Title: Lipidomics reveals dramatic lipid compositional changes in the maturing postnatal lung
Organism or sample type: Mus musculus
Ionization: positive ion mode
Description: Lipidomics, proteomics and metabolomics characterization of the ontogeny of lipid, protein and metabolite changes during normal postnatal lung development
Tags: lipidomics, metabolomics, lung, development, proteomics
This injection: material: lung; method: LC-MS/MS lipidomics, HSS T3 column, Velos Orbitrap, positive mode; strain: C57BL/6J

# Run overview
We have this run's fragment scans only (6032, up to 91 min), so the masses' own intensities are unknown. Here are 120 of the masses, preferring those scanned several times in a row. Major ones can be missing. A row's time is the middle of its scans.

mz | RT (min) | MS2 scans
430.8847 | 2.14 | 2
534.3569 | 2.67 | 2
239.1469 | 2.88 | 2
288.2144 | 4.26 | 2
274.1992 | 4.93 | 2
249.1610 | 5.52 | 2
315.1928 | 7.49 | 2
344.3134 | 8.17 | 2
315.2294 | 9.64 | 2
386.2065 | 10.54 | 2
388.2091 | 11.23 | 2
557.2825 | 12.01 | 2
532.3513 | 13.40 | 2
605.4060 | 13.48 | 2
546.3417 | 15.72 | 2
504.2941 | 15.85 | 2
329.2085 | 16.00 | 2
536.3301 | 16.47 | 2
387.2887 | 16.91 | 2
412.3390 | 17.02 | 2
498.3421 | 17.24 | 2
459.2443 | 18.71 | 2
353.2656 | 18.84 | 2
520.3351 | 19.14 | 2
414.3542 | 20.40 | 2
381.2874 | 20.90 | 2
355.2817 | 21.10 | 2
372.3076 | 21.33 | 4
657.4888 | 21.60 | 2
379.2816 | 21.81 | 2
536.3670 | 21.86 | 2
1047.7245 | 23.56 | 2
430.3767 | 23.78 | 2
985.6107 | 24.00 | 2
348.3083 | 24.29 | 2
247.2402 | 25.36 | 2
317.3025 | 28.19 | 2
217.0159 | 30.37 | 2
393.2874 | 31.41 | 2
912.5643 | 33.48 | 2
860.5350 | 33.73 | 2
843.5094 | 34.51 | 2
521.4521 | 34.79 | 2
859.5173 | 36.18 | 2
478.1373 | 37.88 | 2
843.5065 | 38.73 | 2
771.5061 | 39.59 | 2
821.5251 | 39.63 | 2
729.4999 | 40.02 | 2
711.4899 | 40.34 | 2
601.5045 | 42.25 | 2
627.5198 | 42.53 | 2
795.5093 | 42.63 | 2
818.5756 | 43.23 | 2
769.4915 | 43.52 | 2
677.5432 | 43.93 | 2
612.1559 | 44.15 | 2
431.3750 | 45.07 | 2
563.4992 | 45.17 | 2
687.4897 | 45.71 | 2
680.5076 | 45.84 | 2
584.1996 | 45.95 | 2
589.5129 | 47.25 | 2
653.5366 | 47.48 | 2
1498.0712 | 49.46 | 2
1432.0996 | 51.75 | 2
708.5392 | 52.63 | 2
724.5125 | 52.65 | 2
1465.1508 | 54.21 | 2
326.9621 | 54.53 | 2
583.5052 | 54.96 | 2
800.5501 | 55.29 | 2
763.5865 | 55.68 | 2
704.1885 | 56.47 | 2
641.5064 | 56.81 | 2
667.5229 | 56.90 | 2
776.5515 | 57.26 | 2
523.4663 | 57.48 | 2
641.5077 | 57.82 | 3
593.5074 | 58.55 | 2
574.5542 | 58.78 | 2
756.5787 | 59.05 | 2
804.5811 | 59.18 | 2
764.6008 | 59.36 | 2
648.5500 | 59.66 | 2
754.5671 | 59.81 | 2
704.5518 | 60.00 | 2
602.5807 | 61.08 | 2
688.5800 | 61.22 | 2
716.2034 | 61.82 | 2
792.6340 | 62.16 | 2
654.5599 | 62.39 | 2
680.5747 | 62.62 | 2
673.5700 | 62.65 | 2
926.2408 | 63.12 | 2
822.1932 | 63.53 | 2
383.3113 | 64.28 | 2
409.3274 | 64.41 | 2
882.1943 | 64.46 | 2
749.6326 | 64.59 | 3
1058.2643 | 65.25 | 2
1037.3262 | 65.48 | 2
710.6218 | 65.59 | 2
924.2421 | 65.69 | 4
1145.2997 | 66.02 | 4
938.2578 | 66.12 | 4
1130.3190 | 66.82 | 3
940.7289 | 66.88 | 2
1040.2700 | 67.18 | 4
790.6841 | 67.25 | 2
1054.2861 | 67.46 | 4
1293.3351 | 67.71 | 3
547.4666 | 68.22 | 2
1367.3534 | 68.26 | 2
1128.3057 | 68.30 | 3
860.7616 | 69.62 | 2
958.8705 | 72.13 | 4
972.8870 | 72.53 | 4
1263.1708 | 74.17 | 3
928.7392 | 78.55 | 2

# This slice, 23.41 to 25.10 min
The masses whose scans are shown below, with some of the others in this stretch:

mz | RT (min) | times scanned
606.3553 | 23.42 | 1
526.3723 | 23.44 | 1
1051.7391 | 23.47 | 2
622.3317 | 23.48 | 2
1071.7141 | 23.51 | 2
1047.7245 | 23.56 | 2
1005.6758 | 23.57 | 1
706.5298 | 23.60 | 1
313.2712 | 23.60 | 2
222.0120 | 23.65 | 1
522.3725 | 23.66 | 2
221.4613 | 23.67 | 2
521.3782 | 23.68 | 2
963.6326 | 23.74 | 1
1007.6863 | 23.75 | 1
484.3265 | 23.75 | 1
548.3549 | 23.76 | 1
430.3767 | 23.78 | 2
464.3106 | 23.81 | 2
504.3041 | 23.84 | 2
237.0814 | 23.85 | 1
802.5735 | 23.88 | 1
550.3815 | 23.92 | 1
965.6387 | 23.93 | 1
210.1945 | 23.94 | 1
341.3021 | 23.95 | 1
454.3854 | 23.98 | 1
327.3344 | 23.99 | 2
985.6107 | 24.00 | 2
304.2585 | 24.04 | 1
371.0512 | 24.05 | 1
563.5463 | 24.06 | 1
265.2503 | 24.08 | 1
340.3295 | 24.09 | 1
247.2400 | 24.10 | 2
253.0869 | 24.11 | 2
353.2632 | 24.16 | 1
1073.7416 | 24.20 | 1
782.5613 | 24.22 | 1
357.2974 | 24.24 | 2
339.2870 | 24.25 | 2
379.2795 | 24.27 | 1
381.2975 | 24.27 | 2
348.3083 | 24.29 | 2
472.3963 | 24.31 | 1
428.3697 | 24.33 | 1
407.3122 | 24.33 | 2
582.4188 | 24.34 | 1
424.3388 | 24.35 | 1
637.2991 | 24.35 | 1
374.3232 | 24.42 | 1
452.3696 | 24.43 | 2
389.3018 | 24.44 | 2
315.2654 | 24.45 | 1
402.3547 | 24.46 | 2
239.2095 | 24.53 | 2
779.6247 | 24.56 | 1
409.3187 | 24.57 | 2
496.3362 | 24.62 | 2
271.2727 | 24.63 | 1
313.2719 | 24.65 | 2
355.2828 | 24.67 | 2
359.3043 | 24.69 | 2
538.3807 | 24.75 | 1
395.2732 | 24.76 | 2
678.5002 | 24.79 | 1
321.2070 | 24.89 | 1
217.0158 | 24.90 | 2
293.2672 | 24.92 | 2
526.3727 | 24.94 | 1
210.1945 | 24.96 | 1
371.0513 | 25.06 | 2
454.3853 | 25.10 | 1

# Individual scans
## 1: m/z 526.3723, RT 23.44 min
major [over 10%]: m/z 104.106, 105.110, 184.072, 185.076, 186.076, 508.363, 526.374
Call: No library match. No formula scored well. Mass differences fit H2O to 508.363. Low-mass fragments fit 104.106 C5H14NO+. Often a marker: 104.106 (choline); isomers are possible.

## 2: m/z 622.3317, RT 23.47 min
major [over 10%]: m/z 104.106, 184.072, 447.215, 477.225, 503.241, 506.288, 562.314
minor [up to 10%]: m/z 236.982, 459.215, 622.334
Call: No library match. No formula scored well. Mass differences fit C2H4O2 to 562.314. Low-mass fragments fit 104.106 C5H14NO+. Often a marker: 104.106 (choline); isomers are possible.

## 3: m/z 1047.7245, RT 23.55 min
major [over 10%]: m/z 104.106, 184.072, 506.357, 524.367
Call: The ion is C52H109N2O14P2+. Class: Glycerophospholipids.
Assigned peaks: 104.106 = C5H14NO+ | 184.072 = C5H15NO4P+ | 506.357 = C26H53NO6P+

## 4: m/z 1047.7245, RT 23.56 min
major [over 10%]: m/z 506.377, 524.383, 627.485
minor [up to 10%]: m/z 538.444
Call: The ion is C52H109N2O14P2+. A better scan would help confirm this. Some main peaks are unassigned, so the spectrum may be mixed.

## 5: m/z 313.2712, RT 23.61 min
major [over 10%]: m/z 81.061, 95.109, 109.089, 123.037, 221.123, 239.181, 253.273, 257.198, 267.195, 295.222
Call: The ion is C19H37O3+. A better scan would help confirm this. Some main peaks are unassigned, so the spectrum may be mixed.

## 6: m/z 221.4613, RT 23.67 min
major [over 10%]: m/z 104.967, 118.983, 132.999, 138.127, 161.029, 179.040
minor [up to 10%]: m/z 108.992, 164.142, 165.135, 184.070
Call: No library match. No formula scored well.

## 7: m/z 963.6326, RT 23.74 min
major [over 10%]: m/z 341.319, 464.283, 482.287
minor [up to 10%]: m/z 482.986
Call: Best ion formula, uncertain: C46H97N2O14P2+. A better scan would help confirm this.
Assigned peaks: 341.319 = C25H41+ | 464.283 = C22H42NO9+ | 482.287 = C29H40NO5+

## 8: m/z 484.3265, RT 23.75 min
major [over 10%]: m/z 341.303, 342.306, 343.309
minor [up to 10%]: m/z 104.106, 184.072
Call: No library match. No formula scored well. Mass differences fit C2H8NO4P to 343.309. Low-mass fragments fit 104.106 C5H14NO+.

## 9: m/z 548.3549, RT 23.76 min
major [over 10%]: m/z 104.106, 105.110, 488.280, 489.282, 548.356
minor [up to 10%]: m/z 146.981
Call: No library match. No formula scored well. Mass differences fit C3H9N to 489.282. Low-mass fragments fit 104.106 C5H14NO+. Often a marker: 104.106 (choline); isomers are possible.

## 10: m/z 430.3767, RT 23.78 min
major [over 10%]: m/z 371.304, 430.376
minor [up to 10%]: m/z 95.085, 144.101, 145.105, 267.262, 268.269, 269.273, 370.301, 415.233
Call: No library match. No formula scored well. Mass differences fit C3H9N to 371.304. Low-mass fragments fit 144.101 C7H14NO2+, 95.085 C7H11+.

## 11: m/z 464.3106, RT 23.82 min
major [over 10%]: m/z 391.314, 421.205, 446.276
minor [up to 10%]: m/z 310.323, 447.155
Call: The ion is C23H47NO6P+. A better scan would help confirm this. Some main peaks are unassigned, so the spectrum may be mixed.

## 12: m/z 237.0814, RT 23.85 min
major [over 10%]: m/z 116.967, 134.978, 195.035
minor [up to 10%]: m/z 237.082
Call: Likely inorganic or metal-containing ion.

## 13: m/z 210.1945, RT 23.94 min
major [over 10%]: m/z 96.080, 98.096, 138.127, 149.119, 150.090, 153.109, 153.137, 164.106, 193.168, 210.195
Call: C12H24N3+; most likely C12H23N3 as [M+H]+. No structure assigned.
Assigned peaks: 96.080 = C6H10N+ | 98.096 = C6H12N+ | 138.127 = C9H16N+ | 149.119 = C10H15N+• | 153.137 = C9H17N2+ | 193.168 = C12H21N2+ | 210.195 = C12H24N3+ precursor

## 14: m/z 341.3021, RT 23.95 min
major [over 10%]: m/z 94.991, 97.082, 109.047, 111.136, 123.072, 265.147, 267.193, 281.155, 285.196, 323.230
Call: The ion is C21H41O3+. A better scan would help confirm this. Some main peaks are unassigned, so the spectrum may be mixed.

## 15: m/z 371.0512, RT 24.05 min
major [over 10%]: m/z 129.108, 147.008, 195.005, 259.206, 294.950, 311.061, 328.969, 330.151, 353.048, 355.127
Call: Likely metal adduct ion. A better scan would help confirm this.

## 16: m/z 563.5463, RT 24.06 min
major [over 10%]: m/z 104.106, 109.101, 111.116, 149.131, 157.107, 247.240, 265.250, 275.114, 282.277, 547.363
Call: Best ion formula, uncertain: C36H71N2O2+.
Assigned peaks: 104.106 = C5H14NO+ | 109.101 = C8H13+ | 111.116 = C8H15+ | 149.131 = C11H17+ | 247.240 = C18H31+ | 265.250 = C18H33O+ | 282.277 = C18H36NO+

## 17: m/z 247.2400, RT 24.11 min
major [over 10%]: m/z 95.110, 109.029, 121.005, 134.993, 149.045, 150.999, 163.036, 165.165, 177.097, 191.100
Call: The ion is C18H31+. A better scan would help confirm this. Some main peaks are unassigned, so the spectrum may be mixed.

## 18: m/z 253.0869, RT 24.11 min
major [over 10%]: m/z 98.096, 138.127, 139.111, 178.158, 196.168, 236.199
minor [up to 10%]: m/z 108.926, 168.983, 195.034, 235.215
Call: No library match. No formula scored well. Low-mass fragments fit 139.111 C9H15O+.

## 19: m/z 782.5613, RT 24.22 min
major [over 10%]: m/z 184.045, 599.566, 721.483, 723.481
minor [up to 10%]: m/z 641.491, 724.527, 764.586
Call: Best ion formula, uncertain: C44H81NO8P+. A better scan would help confirm this.

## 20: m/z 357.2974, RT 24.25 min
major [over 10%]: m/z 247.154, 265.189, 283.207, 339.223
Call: The ion is C21H41O4+. A better scan would help confirm this. Some main peaks are unassigned, so the spectrum may be mixed.

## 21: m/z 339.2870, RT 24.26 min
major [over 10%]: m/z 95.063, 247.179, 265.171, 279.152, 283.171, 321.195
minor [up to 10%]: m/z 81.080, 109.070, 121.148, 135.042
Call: The ion is C21H39O3+. A better scan would help confirm this. Some main peaks are unassigned, so the spectrum may be mixed.

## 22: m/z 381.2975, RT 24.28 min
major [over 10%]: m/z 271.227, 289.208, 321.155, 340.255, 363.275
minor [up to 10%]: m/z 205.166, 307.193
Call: The ion is C23H41O4+. A better scan would help confirm this. Some main peaks are unassigned, so the spectrum may be mixed.

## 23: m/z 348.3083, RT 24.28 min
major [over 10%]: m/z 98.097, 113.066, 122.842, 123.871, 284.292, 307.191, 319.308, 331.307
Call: Best ion formula, uncertain: C19H42NO4+.

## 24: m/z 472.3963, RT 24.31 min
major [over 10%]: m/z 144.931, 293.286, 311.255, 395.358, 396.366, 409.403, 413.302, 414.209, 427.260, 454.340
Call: Best ion formula, uncertain: C27H54NO5+. A better scan would help confirm this.

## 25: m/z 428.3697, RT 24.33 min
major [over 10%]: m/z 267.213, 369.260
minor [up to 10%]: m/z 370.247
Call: Best ion formula, uncertain: C25H50NO4+. A better scan would help confirm this. Some main peaks are unassigned, so the spectrum may be mixed.

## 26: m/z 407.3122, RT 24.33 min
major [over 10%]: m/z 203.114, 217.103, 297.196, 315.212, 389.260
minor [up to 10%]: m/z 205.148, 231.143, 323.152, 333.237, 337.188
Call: The ion is C25H43O4+. A better scan would help confirm this. Some main peaks are unassigned, so the spectrum may be mixed.

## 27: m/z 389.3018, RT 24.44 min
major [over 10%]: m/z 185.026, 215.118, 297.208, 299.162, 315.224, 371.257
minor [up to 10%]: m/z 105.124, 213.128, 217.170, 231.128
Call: The ion is C25H41O3+. A better scan would help confirm this. Some main peaks are unassigned, so the spectrum may be mixed.

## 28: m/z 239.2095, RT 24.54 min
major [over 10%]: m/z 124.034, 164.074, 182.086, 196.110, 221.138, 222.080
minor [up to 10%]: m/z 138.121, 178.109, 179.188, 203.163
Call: The ion is C14H27N2O+. A better scan would help confirm this. Some main peaks are unassigned, so the spectrum may be mixed.

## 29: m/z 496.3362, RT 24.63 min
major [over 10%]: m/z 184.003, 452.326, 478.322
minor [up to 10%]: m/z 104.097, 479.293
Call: The ion is C24H51NO7P+. A better scan would help confirm this.

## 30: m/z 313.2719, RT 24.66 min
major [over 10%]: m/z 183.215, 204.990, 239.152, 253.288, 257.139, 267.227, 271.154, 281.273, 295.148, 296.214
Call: The ion is C19H37O3+. A better scan would help confirm this. Some main peaks are unassigned, so the spectrum may be mixed.

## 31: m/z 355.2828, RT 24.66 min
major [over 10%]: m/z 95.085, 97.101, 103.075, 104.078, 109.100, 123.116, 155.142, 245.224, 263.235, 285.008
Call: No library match. No formula scored well. Low-mass fragments fit 155.142 C10H19O+, 123.116 C9H15+, 109.100 C8H13+, 103.075 C5H11O2+, 97.101 C7H13+, 95.085 C7H11+.

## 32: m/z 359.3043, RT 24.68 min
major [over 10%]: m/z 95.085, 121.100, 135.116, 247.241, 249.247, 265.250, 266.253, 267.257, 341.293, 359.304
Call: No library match. No formula scored well. Low-mass fragments fit 135.116 C10H15+, 121.100 C9H13+, 95.085 C7H11+.

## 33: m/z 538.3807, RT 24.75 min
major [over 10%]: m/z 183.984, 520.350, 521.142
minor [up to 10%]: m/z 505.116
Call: Best ion formula, uncertain: C27H57NO7P+. A better scan would help confirm this.

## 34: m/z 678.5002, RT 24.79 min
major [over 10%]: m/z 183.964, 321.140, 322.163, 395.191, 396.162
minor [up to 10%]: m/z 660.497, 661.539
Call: Best ion formula, uncertain: C36H73NO8P+.
Assigned peaks: 183.964 = C2H3NO7P+ | 322.163 = C17H24NO5+

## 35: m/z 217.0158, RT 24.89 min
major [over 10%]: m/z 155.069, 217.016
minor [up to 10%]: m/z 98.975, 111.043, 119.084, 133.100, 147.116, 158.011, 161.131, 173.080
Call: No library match. No formula scored well. Low-mass fragments fit 111.043 C6H7O2+.

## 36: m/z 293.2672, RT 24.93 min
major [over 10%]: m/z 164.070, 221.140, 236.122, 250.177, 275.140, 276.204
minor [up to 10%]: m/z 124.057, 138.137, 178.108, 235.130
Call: The ion is C17H33N4+. A better scan would help confirm this. Some main peaks are unassigned, so the spectrum may be mixed.

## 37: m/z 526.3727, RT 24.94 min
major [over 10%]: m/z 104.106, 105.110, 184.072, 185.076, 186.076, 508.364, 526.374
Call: Best ion formula, uncertain: C26H55NO7P+. What was isolated is the M+2 isotope of that ion.

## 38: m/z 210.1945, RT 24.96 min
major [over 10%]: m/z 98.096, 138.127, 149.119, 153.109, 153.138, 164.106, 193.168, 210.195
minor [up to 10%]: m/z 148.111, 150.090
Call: C12H24N3+; most likely C12H23N3 as [M+H]+. No structure assigned.
Assigned peaks: 98.096 = C6H12N+ | 138.127 = C9H16N+ | 149.119 = C10H15N+• | 153.138 = C9H17N2+ | 193.168 = C12H21N2+ | 210.195 = C12H24N3+ precursor

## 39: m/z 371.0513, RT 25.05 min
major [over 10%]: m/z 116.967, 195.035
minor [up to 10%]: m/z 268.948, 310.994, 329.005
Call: Likely metal adduct ion.

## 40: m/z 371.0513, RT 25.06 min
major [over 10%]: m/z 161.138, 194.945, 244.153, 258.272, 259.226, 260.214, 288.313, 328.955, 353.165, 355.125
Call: Likely metal adduct ion. A better scan would help confirm this.

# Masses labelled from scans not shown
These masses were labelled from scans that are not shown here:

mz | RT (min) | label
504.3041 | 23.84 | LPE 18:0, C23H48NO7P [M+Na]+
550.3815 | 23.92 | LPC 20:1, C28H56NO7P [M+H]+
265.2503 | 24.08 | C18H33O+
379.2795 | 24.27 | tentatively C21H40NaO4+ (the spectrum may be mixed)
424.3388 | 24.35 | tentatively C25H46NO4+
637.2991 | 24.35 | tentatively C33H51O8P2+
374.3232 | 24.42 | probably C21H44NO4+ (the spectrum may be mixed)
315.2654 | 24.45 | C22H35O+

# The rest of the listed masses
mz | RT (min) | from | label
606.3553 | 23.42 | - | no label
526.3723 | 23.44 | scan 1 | no label
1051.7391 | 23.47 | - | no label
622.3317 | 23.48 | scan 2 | no label
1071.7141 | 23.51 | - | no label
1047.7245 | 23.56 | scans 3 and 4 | C52H109N2O14P2+
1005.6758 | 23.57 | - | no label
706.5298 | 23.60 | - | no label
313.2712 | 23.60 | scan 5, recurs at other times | probably C19H37O3+ (the spectrum may be mixed) (perhaps background, or a peak's tail)
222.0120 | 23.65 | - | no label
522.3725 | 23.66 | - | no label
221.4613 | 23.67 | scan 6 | no label
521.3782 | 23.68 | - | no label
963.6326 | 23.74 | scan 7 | tentatively C46H97N2O14P2+
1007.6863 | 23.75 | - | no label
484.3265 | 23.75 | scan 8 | no label
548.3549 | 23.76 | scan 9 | no label
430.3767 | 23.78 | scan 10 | no label
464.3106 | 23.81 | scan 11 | probably C23H47NO6P+ (the spectrum may be mixed)
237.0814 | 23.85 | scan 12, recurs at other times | probably an inorganic or metal-containing ion (perhaps background, or a peak's tail)
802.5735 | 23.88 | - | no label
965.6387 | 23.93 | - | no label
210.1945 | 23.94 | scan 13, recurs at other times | probably C12H23N3 [M+H]+ (perhaps background, or a peak's tail)
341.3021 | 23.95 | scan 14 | probably C21H41O3+ (the spectrum may be mixed)
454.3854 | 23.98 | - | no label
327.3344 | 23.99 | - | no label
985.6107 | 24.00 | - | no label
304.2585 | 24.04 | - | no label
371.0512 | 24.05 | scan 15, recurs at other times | probably a metal adduct ion (perhaps background, or a peak's tail)
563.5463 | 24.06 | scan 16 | tentatively C36H71N2O2+
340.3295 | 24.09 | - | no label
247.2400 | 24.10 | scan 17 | probably C18H31+ (the spectrum may be mixed)
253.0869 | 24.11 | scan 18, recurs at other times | no label (perhaps background, or a peak's tail)
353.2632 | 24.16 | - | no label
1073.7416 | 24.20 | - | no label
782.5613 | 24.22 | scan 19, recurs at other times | tentatively C44H81NO8P+ (perhaps background, or a peak's tail)
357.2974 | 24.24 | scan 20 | probably C21H41O4+ (the spectrum may be mixed)
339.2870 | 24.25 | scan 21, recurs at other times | probably C21H39O3+ (the spectrum may be mixed) (perhaps background, or a peak's tail)
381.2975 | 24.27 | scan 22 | probably C23H41O4+ (the spectrum may be mixed)
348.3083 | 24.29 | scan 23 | tentatively C19H42NO4+
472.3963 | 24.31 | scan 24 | tentatively C27H54NO5+
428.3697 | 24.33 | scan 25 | tentatively C25H50NO4+ (the spectrum may be mixed)
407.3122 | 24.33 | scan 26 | probably C25H43O4+ (the spectrum may be mixed)
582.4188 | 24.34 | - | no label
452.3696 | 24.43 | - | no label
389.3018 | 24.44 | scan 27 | probably C25H41O3+ (the spectrum may be mixed)
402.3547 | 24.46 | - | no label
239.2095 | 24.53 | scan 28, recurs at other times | probably C14H27N2O+ (the spectrum may be mixed) (perhaps background, or a peak's tail)
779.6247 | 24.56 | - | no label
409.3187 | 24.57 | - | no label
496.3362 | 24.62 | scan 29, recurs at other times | probably C24H51NO7P+ (perhaps background, or a peak's tail)
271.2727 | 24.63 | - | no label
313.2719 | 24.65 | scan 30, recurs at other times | probably C19H37O3+ (the spectrum may be mixed) (perhaps background, or a peak's tail)
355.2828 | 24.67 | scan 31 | no label
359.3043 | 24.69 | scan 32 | no label
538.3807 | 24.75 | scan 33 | tentatively C27H57NO7P+
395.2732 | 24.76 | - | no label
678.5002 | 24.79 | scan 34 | tentatively C36H73NO8P+
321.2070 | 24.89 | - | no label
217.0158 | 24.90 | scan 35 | no label
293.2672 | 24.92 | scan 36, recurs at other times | probably C17H33N4+ (the spectrum may be mixed) (perhaps background, or a peak's tail)
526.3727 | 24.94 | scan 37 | perhaps an isotope peak of C26H55NO7P+
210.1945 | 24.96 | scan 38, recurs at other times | probably C12H23N3 [M+H]+ (perhaps background, or a peak's tail)
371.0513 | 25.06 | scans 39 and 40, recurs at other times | probably a metal adduct ion (perhaps background, or a peak's tail)
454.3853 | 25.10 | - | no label